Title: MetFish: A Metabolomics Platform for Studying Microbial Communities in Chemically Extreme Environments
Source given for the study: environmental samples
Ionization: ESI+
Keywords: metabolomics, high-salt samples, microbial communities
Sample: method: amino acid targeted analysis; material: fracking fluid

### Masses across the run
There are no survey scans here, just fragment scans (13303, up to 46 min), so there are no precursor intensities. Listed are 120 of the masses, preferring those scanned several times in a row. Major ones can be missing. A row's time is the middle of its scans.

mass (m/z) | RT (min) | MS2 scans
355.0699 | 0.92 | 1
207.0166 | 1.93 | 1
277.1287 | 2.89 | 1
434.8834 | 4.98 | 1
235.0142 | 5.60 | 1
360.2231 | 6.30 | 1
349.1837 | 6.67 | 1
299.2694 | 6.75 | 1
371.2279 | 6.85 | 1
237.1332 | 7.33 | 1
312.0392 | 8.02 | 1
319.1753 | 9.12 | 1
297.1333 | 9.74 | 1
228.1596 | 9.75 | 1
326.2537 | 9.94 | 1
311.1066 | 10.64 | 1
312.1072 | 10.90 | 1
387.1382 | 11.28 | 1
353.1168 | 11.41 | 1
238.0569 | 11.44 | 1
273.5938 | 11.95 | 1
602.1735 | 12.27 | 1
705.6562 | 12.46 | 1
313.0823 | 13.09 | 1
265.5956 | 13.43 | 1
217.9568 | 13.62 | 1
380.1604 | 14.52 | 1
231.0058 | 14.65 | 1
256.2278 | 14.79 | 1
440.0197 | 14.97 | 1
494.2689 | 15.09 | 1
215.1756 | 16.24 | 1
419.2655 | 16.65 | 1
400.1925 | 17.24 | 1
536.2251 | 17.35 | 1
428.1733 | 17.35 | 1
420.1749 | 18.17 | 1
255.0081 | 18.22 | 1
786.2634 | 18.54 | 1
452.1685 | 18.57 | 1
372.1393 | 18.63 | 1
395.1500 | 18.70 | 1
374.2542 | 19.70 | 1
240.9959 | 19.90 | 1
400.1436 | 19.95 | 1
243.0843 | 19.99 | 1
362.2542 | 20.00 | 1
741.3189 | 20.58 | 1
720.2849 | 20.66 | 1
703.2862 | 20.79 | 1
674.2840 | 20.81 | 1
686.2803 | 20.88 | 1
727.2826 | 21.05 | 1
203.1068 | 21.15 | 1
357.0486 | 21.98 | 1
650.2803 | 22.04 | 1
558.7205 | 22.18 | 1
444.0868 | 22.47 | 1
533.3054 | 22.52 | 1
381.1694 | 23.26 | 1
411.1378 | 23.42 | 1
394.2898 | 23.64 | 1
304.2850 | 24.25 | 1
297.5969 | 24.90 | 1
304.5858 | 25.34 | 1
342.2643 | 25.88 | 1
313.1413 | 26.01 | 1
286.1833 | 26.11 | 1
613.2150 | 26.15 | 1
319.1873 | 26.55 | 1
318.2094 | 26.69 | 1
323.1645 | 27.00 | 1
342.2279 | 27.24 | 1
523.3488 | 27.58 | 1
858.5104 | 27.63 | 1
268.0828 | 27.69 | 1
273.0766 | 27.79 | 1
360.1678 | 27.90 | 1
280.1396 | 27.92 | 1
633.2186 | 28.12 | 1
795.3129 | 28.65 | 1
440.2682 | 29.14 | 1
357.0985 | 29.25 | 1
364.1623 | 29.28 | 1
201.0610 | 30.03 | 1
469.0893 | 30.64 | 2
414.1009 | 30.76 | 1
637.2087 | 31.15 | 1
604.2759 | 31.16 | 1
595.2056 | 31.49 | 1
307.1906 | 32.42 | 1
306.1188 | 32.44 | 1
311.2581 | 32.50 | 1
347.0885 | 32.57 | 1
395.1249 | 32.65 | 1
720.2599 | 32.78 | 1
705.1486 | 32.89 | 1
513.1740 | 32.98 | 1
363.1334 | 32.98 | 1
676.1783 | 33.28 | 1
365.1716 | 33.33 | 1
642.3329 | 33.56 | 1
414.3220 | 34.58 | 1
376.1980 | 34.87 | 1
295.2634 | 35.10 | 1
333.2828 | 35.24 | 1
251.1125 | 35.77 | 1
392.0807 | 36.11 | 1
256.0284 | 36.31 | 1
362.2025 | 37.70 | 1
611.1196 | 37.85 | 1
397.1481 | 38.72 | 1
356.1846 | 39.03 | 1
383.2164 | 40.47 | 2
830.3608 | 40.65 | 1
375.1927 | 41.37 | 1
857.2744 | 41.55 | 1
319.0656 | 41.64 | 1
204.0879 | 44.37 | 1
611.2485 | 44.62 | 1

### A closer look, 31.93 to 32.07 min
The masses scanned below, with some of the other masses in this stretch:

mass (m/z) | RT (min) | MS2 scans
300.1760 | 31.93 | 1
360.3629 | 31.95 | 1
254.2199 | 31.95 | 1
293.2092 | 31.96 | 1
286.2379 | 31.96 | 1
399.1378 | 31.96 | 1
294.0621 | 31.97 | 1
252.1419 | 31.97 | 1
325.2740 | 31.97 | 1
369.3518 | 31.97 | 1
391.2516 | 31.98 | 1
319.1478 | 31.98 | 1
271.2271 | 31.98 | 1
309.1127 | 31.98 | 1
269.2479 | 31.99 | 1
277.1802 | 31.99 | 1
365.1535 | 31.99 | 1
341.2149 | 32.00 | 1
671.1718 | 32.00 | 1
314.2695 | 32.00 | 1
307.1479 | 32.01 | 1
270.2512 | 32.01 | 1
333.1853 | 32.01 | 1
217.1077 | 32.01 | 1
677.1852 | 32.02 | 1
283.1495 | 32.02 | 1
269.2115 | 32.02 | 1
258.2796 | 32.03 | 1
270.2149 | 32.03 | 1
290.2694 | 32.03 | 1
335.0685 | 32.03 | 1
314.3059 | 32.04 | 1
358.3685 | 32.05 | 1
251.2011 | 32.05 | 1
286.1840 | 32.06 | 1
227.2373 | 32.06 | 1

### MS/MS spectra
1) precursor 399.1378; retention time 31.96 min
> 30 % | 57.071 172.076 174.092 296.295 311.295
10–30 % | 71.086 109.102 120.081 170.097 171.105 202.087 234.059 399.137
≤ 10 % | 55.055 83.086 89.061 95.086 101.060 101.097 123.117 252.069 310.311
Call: Composition C21H23N2O4S+; not identified further.
Fragment ions: 55.055: C4H7+ | 57.071: C4H9+ | 71.086: C5H11+ | 83.086: C6H11+ | 95.086: C7H11+ | 101.060: C5H9O2+ | 101.097: C6H13O+ | 109.102: C8H13+ | 120.081: C8H10N+ | 123.117: C9H15+ | 172.076: C11H10NO+ | 202.087: C12H12NO2+ | 234.059: C12H12NO2S+ | 399.137: C21H23N2O4S+ (precursor)

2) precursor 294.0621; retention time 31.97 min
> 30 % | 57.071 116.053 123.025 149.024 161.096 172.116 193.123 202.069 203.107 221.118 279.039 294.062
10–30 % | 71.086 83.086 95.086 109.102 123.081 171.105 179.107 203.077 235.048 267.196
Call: Ranked ion formulas (unconfirmed): C14H16NO2S2+ 0.75. Top candidate: [M+H]+ of C14H15NO2S2. Under C14H16NO2S2+: assigned ions: 203.107 C13H15O2+, 202.069 C12H12NS+, 161.096 C11H13O+, 123.081 C8H11O+, 116.053 C5H10NS+, 109.102 C8H13+, 95.086 C7H11+, 83.086 C6H11+, 71.086 C5H11+, 57.071 C4H9+. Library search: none.

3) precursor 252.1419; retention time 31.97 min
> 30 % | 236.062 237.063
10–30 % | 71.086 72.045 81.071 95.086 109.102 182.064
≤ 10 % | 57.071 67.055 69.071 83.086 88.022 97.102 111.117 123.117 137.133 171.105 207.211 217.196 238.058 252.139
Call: Low-mass fragments fit 123.117 C9H15+, 109.102 C8H13+, 97.102 C7H13+, 95.086 C7H11+, 83.086 C6H11+, 81.071 C6H9+, 72.045 C3H6NO+, 71.086 C5H11+, 69.071 C5H9+, 67.055 C5H7+, 57.071 C4H9+. No confident formula. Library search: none.

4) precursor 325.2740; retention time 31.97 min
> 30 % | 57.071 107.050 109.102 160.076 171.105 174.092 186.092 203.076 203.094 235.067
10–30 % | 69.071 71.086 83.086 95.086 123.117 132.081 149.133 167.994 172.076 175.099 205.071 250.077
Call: Ion C20H37O3+, likely [M+H]+ of C20H36O3; structure open. Some main peaks are unassigned, so the spectrum may be mixed.

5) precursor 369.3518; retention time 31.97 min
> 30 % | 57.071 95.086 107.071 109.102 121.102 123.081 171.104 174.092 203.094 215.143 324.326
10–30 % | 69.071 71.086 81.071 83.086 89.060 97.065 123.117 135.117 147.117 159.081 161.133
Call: Low-mass fragments fit 161.133 C12H17+, 147.117 C11H15+, 135.117 C10H15+, 123.117 C9H15+, 123.081 C8H11O+, 121.102 C9H13+, 109.102 C8H13+, 107.071 C4H11O3+, 97.065 C6H9O+, 95.086 C7H11+, 89.060 C4H9O2+, 83.086 C6H11+, 81.071 C6H9+, 71.086 C5H11+, 69.071 C5H9+, 57.071 C4H9+. Commonly read as 89.060 (polyethylene glycol unit), though other structures fit. No confident formula. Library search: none.

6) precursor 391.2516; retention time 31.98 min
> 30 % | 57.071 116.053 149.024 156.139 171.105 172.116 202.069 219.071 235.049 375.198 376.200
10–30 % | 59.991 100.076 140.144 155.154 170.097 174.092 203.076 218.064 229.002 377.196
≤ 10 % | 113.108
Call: Low-mass fragments fit 156.139 C9H18NO+, 140.144 C9H18N+, 113.108 C6H13N2+, 100.076 C5H10NO+, 57.071 C4H9+. No confident formula. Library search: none.

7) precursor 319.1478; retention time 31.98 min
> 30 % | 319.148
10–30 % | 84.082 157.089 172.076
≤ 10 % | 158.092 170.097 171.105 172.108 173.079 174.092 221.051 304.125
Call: Composition C17H23N2O2S+; not identified further. Possibly formed in the source.
Fragment ions: 84.082: C5H10N+ | 157.089: C11H11N+• | 172.076: C11H10NO+ | 221.051: C11H11NO2S+• | 304.125: C16H20N2O2S+• | 319.148: C17H23N2O2S+ (precursor)

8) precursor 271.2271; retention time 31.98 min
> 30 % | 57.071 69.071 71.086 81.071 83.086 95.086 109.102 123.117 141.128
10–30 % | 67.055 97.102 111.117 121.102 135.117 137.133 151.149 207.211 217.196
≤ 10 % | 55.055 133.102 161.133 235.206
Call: Level 3: related to the [M+H]+ ion of 8-hydroxy-8-(3-octyloxiran-2-yl)octanoic acid, CCCCCCCCC1OC1C(O)CCCCCCC(=O)O, with -C2H4O (-44.0262 Da). Ion C16H31O3+, neutral C16H30O3. The link is tentative.
Fragment ions: 55.055: C4H7+ | 57.071: C4H9+ | 67.055: C5H7+ | 69.071: C5H9+ | 71.086: C5H11+ | 81.071: C6H9+ | 83.086: C6H11+ | 95.086: C7H11+ | 97.102: C7H13+ | 109.102: C8H13+ | 111.117: C8H15+ | 121.102: C9H13+ | 123.117: C9H15+ | 133.102: C10H13+ | 135.117: C10H15+ | 137.133: C10H17+ | 141.128: C9H17O+ | 217.196: C16H25+ (loss of 3 H2O) | 235.206: C16H27O+ (loss of 2 H2O)

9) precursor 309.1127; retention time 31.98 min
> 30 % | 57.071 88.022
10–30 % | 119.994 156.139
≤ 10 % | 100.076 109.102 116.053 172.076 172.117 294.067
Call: Low-mass fragments fit 109.102 C8H13+, 100.076 C5H10NO+, 57.071 C4H9+. Ranked ion formulas (unconfirmed): C11H21N2O6S+ 0.09. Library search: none.

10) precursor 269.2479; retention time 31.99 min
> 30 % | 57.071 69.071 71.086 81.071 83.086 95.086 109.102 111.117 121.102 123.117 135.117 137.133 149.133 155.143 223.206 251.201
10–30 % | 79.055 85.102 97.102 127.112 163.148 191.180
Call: Ion C17H33O2+, likely [M+H]+ of C17H32O2; structure open.
Possible structures for C17H32O2 [M+H]+ (probability): CC(O)CC1C(C)(O)CCC2C(C)(C)CCCC21C: 0.16 | something else: 0.84
Fragment ions: 57.071: C4H9+ | 69.071: C5H9+ | 71.086: C5H11+ | 79.055: C6H7+ | 81.071: C6H9+ | 83.086: C6H11+ | 85.102: C6H13+ | 95.086: C7H11+ | 97.102: C7H13+ | 109.102: C8H13+ | 111.117: C8H15+ | 121.102: C9H13+ | 123.117: C9H15+ | 127.112: C8H15O+ | 135.117: C10H15+ | 137.133: C10H17+ | 155.143: C10H19O+ | 191.180: C14H23+ | 223.206: C15H27O+ (loss of C2H6O)

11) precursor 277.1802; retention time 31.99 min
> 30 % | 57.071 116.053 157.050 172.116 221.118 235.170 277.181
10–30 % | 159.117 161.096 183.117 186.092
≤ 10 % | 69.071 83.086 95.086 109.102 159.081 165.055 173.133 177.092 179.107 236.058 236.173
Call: Composition C17H25O3+; not identified further.
Fragment ions: 57.071: C4H9+ | 69.071: C5H9+ | 83.086: C6H11+ | 95.086: C7H11+ | 109.102: C8H13+ | 159.081: C11H11O+ | 159.117: C12H15+ | 161.096: C11H13O+ | 165.055: C9H9O3+ | 173.133: C13H17+ | 177.092: C11H13O2+ | 179.107: C11H15O2+ (loss of C6H10O) | 183.117: C14H15+ | 221.118: C13H17O3+ (loss of C4H8) | 235.170: C15H23O2+ (loss of C2H2O) | 277.181: C17H25O3+ (precursor)

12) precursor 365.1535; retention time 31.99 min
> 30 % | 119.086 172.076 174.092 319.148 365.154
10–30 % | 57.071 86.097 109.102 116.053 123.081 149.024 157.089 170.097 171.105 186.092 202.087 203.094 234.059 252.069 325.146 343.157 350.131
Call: [M+H]+ of C18H24N2O4S; a weak lead is CC(C)CC(NS(=O)(=O)c1cccc2c(N(C)C)cccc12)C(=O)O or something close to it.
Possible structures for C18H24N2O4S [M+H]+ (probability): CC(C)CC(NS(=O)(=O)c1cccc2c(N(C)C)cccc12)C(=O)O: 0.05 | CCC(C)C(NS(=O)(=O)c1cccc2c(N(C)C)cccc12)C(=O)O: 0.05 | something else: 0.90
Fragment ions: 57.071: C4H9+ | 86.097: C5H12N+ | 109.102: C8H13+ | 116.053: C5H10NS+ | 119.086: C9H11+ | 123.081: C8H11O+ | 149.024: C8H5O3+ | 157.089: C11H11N+• | 172.076: C11H10NO+ | 186.092: C12H12NO+ | 202.087: C12H12NO2+ | 234.059: C12H12NO2S+ | 252.069: C12H14NO3S+ | 319.148: C17H23N2O2S+ (loss of CH2O2) | 350.131: C17H22N2O4S+• | 365.154: C18H25N2O4S+ (precursor)

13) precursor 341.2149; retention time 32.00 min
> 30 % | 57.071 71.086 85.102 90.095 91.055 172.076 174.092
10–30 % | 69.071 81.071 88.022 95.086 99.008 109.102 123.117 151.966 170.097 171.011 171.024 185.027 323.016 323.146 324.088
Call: Tentative composition C19H33O3S+.
Fragment ions: 57.071: C4H9+ | 69.071: C5H9+ | 71.086: C5H11+ | 81.071: C6H9+ | 85.102: C6H13+ | 91.055: C7H7+ | 95.086: C7H11+ | 99.008: C4H3O3+ | 109.102: C8H13+ | 123.117: C9H15+ | 171.011: C7H7O3S+ | 185.027: C8H9O3S+

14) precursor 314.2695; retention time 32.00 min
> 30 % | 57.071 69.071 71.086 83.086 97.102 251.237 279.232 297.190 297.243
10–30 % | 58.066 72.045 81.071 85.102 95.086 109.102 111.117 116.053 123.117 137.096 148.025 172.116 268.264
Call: Composition C18H36NO3+; not identified further.
Fragment ions: 57.071: C4H9+ | 69.071: C5H9+ | 71.086: C5H11+ | 81.071: C6H9+ | 83.086: C6H11+ | 85.102: C6H13+ | 95.086: C7H11+ | 97.102: C7H13+ | 109.102: C8H13+ | 111.117: C8H15+ | 123.117: C9H15+ | 137.096: C9H13O+ | 251.237: C17H31O+ (loss of CH5NO2) | 268.264: C17H34NO+ (loss of CH2O2) | 279.232: C18H31O2+ (loss of H2O + NH3) | 297.243: C18H33O3+ (loss of NH3)

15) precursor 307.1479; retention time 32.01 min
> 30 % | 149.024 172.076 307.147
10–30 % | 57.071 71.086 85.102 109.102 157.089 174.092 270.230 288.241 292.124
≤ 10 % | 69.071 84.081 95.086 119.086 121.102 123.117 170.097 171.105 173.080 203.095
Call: Low-mass fragments fit 123.117 C9H15+, 121.102 C9H13+, 119.086 C9H11+, 109.102 C8H13+, 95.086 C7H11+, 85.102 C6H13+, 84.081 C5H10N+, 71.086 C5H11+, 69.071 C5H9+, 57.071 C4H9+. No confident formula. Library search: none.

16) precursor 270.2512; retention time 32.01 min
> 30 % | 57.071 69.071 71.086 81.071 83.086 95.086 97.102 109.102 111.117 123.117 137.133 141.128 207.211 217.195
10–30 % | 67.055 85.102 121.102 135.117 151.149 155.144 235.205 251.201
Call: Tentative composition C17H33O2+. The selected precursor is its M+1 isotope peak.

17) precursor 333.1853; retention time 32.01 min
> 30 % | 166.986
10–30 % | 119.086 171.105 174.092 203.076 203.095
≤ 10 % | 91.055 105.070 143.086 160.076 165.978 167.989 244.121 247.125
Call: Composition C23H25O2+; not identified further. This scan alone may not settle the call. Some main peaks are unassigned, so the spectrum may be mixed.

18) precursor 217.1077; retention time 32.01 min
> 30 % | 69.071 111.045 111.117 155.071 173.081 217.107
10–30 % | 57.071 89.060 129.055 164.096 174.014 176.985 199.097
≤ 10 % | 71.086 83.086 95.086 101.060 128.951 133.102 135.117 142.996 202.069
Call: Tentative composition C10H17O5+.
Fragment ions: 57.071: C4H9+ | 69.071: C5H9+ | 71.086: C5H11+ | 83.086: C6H11+ | 89.060: C4H9O2+ | 95.086: C7H11+ | 101.060: C5H9O2+ | 111.045: C6H7O2+ | 111.117: C8H15+ | 129.055: C6H9O3+ (loss of C4H8O2) | 155.071: C8H11O3+ (loss of C2H6O2) | 173.081: C8H13O4+ (loss of C2H4O) | 199.097: C10H15O4+ (loss of H2O) | 217.107: C10H17O5+ (precursor)

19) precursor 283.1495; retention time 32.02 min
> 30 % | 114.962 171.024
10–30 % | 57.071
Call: Ion C12H28O3PS+, likely [M+H]+ of C12H27O3PS; structure open.
Possible structures for C12H27O3PS [M+H]+ (probability): CCCCOP(=S)(OCCCC)OCCCC: 0.12 | 1-[butoxy(butylsulfanyl)phosphoryl]oxybutane, CCCCOP(=O)(OCCCC)SCCCC: 0.10 | CC(C)COP(=O)(OCC(C)C)SCC(C)C: 0.05 | something else: 0.73
Fragment ions: 57.071: C4H9+ | 114.962: H4O3PS+ | 171.024: C4H12O3PS+

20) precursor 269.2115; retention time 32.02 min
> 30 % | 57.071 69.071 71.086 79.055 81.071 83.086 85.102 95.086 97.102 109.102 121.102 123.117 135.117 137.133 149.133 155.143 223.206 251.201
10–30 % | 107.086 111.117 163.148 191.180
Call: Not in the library, but it fragments like FA 16:1 offset by +13.9793 = +O -H2. So [M+H]+ of C16H28O3. Likely change: CH2 oxidized to a carbonyl. The link is tentative.
Fragment ions: 57.071: C4H9+ | 69.071: C5H9+ | 71.086: C5H11+ | 79.055: C6H7+ | 81.071: C6H9+ | 83.086: C6H11+ | 85.102: C6H13+ | 95.086: C7H11+ | 97.102: C7H13+ | 107.086: C8H11+ | 109.102: C8H13+ | 111.117: C8H15+ | 121.102: C9H13+ | 123.117: C9H15+ | 135.117: C10H15+ | 137.133: C10H17+ | 149.133: C11H17+ | 163.148: C12H19+ | 251.201: C16H27O2+ (loss of H2O)

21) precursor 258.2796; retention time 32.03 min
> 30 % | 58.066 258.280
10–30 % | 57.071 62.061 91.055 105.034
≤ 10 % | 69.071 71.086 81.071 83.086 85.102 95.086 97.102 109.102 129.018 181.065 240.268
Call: Ion C16H36NO+, likely [M+H]+ of C16H35NO; structure open.
Fragment ions: 57.071: C4H9+ | 58.066: C3H8N+ | 62.061: C2H8NO+ | 69.071: C5H9+ | 71.086: C5H11+ | 81.071: C6H9+ | 83.086: C6H11+ | 85.102: C6H13+ | 95.086: C7H11+ | 97.102: C7H13+ | 109.102: C8H13+ | 258.280: C16H36NO+ (precursor)

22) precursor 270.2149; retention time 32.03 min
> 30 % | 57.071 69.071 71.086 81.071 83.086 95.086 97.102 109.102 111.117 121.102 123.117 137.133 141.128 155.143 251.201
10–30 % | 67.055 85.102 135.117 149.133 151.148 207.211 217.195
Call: Tentative composition C16H29O3+. The selected precursor is its M+1 isotope peak.

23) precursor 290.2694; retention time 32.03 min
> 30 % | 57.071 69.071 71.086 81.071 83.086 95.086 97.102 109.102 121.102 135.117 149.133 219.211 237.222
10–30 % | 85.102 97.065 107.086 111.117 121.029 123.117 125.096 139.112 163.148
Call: Ion C16H36NO3+, likely [M+NH4]+ of C16H32O3; structure open.
Possible structures for C16H32O3 [M+NH4]+ (probability): 16-hydroxypalmitic acid, O=C(O)CCCCCCCCCCCCCCCO: 0.16 | 15-hydroxyhexadecanoate, CC(O)CCCCCCCCCCCCCC(=O)O: 0.05 | 10-hydroxypalmitic acid, CCCCCCC(O)CCCCCCCCC(=O)O: 0.03 | 7-hydroxyhexadecanoic acid, CCCCCCCCCC(O)CCCCCC(=O)O: 0.03 | something else: 0.73
Fragment ions: 57.071: C4H9+ | 69.071: C5H9+ | 71.086: C5H11+ | 81.071: C6H9+ | 83.086: C6H11+ | 85.102: C6H13+ | 95.086: C7H11+ | 97.065: C6H9O+ | 97.102: C7H13+ | 107.086: C8H11+ | 109.102: C8H13+ | 111.117: C8H15+ | 121.102: C9H13+ | 123.117: C9H15+ | 125.096: C8H13O+ | 135.117: C10H15+ | 139.112: C9H15O+ | 149.133: C11H17+ | 219.211: C16H27+ | 237.222: C16H29O+ (loss of 2 H2O + NH3)

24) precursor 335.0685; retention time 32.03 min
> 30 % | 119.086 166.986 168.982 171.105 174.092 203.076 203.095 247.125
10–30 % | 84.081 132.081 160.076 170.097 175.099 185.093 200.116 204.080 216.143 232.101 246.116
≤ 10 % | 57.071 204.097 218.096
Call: Low-mass fragments fit 132.081 C9H10N+, 119.086 C9H11+, 84.081 C5H10N+, 57.071 C4H9+. No confident formula. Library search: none.

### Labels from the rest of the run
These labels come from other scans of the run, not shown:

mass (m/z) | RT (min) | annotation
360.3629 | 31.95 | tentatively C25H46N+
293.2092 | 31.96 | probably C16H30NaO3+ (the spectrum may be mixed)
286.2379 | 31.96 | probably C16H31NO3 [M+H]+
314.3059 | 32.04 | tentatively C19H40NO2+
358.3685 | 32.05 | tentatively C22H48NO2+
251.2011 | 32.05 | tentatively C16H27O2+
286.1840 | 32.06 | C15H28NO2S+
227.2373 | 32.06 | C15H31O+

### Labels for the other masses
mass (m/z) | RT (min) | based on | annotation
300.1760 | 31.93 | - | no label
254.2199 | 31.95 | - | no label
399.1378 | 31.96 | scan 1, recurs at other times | C21H23N2O4S+ (perhaps background, or a peak's tail)
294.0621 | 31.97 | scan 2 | no label
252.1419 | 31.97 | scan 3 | no label
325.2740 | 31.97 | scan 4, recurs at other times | probably C20H36O3 [M+H]+ (the spectrum may be mixed) (perhaps background, or a peak's tail)
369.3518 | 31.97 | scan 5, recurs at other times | no label (perhaps background, or a peak's tail)
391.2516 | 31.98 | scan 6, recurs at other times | no label (perhaps background, or a peak's tail)
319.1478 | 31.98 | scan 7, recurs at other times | C17H23N2O2S+ (perhaps background, or a peak's tail)
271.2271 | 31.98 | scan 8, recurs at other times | probably C16H30O3 [M+H]+ (perhaps background, or a peak's tail)
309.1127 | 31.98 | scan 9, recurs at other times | no label (perhaps background, or a peak's tail)
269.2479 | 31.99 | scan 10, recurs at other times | probably C17H32O2 [M+H]+ (perhaps background, or a peak's tail)
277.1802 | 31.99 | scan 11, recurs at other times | C17H25O3+ (perhaps background, or a peak's tail)
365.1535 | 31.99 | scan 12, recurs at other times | tentatively CC(C)CC(NS(=O)(=O)c1cccc2c(N(C)C)cccc12)C(=O)O or an isomer, C18H24N2O4S [M+H]+ (perhaps background, or a peak's tail)
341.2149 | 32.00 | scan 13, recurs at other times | tentatively C19H33O3S+ (perhaps background, or a peak's tail)
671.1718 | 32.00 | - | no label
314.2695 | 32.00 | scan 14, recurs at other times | C18H36NO3+ (perhaps background, or a peak's tail)
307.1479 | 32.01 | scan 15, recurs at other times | no label (perhaps background, or a peak's tail)
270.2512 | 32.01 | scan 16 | perhaps an isotope peak of C17H33O2+
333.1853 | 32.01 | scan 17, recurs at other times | probably C23H25O2+ (the spectrum may be mixed) (perhaps background, or a peak's tail)
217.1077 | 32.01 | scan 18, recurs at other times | tentatively C10H17O5+ (perhaps background, or a peak's tail)
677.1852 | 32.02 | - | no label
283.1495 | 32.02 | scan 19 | probably C12H27O3PS [M+H]+
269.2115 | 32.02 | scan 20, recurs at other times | probably C16H28O3 [M+H]+ (perhaps background, or a peak's tail)
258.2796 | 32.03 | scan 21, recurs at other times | probably C16H35NO [M+H]+ (perhaps background, or a peak's tail)
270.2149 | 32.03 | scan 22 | perhaps an isotope peak of C16H29O3+
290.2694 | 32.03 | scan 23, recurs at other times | probably C16H32O3 [M+NH4]+ (perhaps background, or a peak's tail)
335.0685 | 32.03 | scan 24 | no label